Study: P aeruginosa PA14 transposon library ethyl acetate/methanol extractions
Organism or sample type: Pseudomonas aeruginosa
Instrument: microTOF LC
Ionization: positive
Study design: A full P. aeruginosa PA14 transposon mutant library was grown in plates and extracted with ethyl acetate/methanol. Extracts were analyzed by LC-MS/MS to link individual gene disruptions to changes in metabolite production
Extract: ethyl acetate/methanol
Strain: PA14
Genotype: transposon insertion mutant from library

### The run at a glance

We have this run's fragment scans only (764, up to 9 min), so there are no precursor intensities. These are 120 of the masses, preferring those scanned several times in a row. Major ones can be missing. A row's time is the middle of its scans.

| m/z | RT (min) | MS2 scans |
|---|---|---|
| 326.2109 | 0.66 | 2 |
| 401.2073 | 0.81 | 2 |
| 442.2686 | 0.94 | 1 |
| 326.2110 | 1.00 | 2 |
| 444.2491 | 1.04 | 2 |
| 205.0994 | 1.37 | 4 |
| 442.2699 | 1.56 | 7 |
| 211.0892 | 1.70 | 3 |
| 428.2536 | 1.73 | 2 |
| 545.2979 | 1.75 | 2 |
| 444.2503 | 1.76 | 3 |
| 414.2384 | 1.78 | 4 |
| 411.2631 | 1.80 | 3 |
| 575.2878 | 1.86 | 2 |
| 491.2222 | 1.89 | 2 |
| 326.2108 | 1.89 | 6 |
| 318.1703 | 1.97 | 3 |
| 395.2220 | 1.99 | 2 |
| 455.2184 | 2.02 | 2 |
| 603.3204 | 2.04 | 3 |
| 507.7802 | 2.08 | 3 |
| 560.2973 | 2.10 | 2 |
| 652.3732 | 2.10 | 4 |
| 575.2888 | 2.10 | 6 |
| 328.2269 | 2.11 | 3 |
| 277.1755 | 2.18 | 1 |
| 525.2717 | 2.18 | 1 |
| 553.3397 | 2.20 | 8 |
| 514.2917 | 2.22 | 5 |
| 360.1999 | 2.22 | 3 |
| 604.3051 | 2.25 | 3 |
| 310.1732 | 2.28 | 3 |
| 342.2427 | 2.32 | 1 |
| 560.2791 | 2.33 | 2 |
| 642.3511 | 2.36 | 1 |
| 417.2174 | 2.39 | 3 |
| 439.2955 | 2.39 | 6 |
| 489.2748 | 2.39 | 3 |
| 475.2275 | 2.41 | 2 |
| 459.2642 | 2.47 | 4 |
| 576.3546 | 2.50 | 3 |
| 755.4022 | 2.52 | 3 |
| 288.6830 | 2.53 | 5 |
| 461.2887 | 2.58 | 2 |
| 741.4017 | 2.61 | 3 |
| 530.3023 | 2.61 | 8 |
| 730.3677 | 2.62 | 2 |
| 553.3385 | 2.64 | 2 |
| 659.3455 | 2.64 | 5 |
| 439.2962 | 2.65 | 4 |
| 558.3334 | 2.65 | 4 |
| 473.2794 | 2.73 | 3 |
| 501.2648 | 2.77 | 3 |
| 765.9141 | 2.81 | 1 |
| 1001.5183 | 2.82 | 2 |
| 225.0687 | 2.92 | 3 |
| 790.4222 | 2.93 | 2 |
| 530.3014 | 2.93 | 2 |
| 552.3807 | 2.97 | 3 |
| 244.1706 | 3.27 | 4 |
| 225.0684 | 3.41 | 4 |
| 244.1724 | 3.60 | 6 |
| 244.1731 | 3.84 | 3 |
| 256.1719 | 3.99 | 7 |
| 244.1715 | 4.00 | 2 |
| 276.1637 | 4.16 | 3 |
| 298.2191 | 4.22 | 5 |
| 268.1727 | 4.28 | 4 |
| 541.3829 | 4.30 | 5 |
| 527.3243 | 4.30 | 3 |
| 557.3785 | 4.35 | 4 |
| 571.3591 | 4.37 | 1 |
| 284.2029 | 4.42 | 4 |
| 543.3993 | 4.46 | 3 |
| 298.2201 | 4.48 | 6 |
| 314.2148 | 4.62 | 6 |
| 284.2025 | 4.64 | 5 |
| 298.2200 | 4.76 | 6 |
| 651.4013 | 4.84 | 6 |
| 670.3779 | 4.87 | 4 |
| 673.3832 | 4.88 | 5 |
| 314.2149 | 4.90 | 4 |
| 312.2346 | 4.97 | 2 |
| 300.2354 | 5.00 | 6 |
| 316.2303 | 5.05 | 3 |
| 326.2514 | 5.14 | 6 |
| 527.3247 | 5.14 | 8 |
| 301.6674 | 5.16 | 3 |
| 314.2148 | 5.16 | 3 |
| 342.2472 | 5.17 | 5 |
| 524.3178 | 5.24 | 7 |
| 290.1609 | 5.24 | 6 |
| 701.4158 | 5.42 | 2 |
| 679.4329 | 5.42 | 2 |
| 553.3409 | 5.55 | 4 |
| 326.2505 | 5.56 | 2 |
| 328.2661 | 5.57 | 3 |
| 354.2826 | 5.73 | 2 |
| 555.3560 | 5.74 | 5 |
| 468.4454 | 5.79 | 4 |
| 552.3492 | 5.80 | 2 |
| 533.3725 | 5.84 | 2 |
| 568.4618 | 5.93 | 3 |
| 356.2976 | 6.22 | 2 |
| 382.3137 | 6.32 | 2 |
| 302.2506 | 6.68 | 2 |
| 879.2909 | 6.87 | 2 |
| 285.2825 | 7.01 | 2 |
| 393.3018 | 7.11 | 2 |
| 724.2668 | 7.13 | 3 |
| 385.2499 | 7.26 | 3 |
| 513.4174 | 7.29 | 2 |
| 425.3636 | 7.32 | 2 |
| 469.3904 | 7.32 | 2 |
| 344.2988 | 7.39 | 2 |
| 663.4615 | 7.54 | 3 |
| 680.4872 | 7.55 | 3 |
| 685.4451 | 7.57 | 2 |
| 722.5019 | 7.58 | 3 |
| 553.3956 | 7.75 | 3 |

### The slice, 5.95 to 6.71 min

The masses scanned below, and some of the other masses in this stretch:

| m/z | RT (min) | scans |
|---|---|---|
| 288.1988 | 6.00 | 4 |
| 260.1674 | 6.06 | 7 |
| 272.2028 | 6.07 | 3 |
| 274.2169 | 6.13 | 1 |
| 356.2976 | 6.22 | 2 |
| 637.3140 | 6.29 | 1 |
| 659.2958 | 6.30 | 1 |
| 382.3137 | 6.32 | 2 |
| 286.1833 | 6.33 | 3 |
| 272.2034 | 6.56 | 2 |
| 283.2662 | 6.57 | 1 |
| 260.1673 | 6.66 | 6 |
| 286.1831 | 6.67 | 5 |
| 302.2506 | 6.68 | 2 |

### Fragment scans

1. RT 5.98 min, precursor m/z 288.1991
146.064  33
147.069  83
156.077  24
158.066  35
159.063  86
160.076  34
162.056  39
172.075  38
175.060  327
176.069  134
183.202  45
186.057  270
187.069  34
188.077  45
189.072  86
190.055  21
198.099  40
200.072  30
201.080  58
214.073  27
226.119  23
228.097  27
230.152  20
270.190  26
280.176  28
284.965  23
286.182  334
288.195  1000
Probably not a sample metabolite as such: magnesium adduct ion, MgC14H29N2ONa+. (p = 0.58)

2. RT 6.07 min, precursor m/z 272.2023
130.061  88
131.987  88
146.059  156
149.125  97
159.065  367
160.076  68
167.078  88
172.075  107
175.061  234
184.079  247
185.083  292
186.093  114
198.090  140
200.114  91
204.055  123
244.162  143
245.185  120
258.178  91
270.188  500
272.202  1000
Likely formula C18H25NO ([M+H]+, ion C18H26NO+). Some main peaks are unassigned, so the spectrum may be mixed.

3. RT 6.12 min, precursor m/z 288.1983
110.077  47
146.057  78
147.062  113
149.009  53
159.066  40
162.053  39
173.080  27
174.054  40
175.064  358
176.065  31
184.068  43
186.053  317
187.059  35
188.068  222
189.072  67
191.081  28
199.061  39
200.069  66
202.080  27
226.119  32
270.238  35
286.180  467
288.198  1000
Probably not a sample metabolite as such: calcium adduct ion, CaC17H30N+. (p = 0.56)

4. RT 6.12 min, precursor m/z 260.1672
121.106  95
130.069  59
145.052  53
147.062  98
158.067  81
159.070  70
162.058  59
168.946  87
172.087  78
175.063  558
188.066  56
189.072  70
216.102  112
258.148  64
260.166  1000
[M+H]+ of C16H21NO2; best candidate, uncertain: 2-heptyl-3-hydroxy-4(1H)-Quinolone, CCCCCCCc1nc2ccccc2c(O)c1O. (p = 0.52).
Candidates for C16H21NO2 [M+H]+, with the chance of each:
2-heptyl-3-hydroxy-4(1H)-Quinolone, CCCCCCCc1nc2ccccc2c(O)c1O: 0.52
none of these: 0.48
Assigned peaks:
216.102 = C13H14NO2+ (loss of C3H8)
260.166 = C16H22NO2+ (precursor)

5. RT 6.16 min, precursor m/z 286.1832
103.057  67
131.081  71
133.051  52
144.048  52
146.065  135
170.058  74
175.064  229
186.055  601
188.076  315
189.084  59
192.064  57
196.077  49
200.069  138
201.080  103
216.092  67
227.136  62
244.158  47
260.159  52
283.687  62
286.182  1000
Likely formula C18H23NO2 ([M+H]+, ion C18H24NO2+). A better scan would help confirm this. (p = 0.70).
Candidates for C18H23NO2 [M+H]+, with the chance of each:
1-hydroxy-2-(non-1-en-1-yl)quinolin-4-one, CCCCCCCC=Cc1cc(=O)c2ccccc2n1O: 0.28
none of these: 0.72
Assigned peaks:
186.055 = C11H8NO2+
200.069 = C12H10NO2+ (loss of C6H14)
286.182 = C18H24NO2+ (precursor)

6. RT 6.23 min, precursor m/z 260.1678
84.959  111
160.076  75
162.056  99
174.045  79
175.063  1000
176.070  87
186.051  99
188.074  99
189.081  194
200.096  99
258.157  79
Likely formula C16H21NO2 ([M+H]+, ion C16H22NO2+). (p = 0.74).
Candidates for C16H21NO2 [M+H]+, with the chance of each:
2-heptyl-3-hydroxy-4(1H)-Quinolone, CCCCCCCc1nc2ccccc2c(O)c1O: 0.37
none of these: 0.63
Assigned peaks:
160.076 = C10H10NO+
162.056 = C9H8NO2+ (loss of C7H14)
176.070 = C10H10NO2+ (loss of C6H12)

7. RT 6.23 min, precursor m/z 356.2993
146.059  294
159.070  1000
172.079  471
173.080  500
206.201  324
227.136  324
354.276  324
Tentative composition C24H38NO+.

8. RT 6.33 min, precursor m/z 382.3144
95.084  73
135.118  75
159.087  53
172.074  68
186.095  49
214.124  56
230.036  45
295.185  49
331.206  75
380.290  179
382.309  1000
Tentative composition C26H40NO+. A better scan would help confirm this.

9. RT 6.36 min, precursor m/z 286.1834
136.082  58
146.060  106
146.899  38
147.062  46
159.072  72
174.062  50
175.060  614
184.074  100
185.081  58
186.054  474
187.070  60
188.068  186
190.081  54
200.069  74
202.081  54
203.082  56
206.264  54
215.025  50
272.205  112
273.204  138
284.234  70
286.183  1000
Tentative composition C18H24NO2+. A better scan would help confirm this.

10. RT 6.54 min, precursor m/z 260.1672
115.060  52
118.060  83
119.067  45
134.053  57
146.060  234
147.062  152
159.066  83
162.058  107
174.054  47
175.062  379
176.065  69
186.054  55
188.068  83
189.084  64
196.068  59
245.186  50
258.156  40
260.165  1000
[M+H]+ of C16H21NO2; best candidate, uncertain: 2-heptyl-3-hydroxy-4(1H)-Quinolone, CCCCCCCc1nc2ccccc2c(O)c1O.

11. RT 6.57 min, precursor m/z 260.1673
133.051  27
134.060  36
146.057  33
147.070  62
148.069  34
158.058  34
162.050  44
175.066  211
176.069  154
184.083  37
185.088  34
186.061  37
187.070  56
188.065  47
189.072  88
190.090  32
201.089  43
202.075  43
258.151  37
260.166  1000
Tentative composition C16H22NO2+.

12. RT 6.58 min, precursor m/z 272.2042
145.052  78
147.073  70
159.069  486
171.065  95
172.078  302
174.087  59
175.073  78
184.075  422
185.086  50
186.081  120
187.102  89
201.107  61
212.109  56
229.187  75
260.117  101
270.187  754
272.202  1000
Probably not a sample metabolite as such: calcium adduct ion, CaC14H32O2+. (p = 0.51)

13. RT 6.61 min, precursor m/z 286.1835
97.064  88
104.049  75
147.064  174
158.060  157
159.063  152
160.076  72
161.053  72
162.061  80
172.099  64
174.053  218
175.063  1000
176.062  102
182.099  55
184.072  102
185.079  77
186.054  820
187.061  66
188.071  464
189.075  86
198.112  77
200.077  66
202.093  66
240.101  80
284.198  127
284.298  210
Likely formula C18H23NO2 ([M+H]+, ion C18H24NO2+). (p = 0.71).
Candidates for C18H23NO2 [M+H]+, with the chance of each:
1-hydroxy-2-(non-1-en-1-yl)quinolin-4-one, CCCCCCCC=Cc1cc(=O)c2ccccc2n1O: 0.12
none of these: 0.88
Assigned peaks:
97.064 = C6H9O+
104.049 = C7H6N+
158.060 = C10H8NO+
160.076 = C10H10NO+
174.053 = C10H8NO2+
186.054 = C11H8NO2+
188.071 = C11H10NO2+ (loss of C7H14)

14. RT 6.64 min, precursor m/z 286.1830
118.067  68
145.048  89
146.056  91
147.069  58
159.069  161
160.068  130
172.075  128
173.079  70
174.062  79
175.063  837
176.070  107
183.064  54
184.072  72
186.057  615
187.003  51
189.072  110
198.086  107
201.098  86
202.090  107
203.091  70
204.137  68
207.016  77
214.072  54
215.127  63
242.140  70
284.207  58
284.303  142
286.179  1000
Tentative composition C18H24NO2+. (p = 0.59). Class: Quinolines and derivatives.
Assigned peaks:
118.067 = C8H8N+
172.075 = C11H10NO+
176.070 = C10H10NO2+
186.057 = C11H8NO2+
204.137 = C13H18NO+ (loss of C5H6O)
286.179 = C18H24NO2+ (precursor)

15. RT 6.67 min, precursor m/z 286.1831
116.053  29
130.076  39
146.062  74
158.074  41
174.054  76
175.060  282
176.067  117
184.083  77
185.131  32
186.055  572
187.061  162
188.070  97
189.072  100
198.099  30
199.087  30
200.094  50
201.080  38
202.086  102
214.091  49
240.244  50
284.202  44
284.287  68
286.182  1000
Tentative composition C18H24NO2+. A better scan would help confirm this. (p = 0.74).
Candidates for C18H23NO2 [M+H]+, with the chance of each:
1-hydroxy-2-(non-1-en-1-yl)quinolin-4-one, CCCCCCCC=Cc1cc(=O)c2ccccc2n1O: 0.20
CCCCCCCC=Cc1[nH]c2ccccc2c(=O)c1O (in silico): 0.07
none of these: 0.73
Assigned peaks:
146.062 = C9H8NO+
174.054 = C10H8NO2+
185.131 = C14H17+
186.055 = C11H8NO2+
188.070 = C11H10NO2+ (loss of C7H14)
202.086 = C12H12NO2+ (loss of C6H12)
286.182 = C18H24NO2+ (precursor)

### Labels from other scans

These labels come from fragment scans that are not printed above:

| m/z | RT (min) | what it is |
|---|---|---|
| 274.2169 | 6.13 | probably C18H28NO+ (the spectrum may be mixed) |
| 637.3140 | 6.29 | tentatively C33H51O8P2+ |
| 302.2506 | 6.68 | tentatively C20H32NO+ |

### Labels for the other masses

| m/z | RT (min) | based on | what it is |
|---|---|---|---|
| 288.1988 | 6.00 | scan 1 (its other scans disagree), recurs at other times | probably a magnesium adduct ion (perhaps background, or a peak's tail) |
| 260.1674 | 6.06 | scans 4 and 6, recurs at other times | tentatively 2-heptyl-3-hydroxy-4(1H)-Quinolone, C16H21NO2 [M+H]+ (perhaps background, or a peak's tail) |
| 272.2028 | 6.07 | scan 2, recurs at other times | probably C18H25NO [M+H]+ (the spectrum may be mixed) (perhaps background, or a peak's tail) |
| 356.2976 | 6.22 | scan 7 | tentatively C24H38NO+ |
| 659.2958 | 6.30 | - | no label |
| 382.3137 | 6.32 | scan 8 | tentatively C26H40NO+ |
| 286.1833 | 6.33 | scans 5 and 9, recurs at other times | probably C18H23NO2 [M+H]+ (perhaps background, or a peak's tail) |
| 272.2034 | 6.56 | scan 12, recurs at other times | probably a calcium adduct ion (perhaps background, or a peak's tail) |
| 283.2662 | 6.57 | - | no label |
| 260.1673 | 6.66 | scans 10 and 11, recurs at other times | tentatively 2-heptyl-3-hydroxy-4(1H)-Quinolone, C16H21NO2 [M+H]+ (perhaps background, or a peak's tail) |
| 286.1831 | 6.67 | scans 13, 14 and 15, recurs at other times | probably C18H23NO2 [M+H]+ (perhaps background, or a peak's tail) |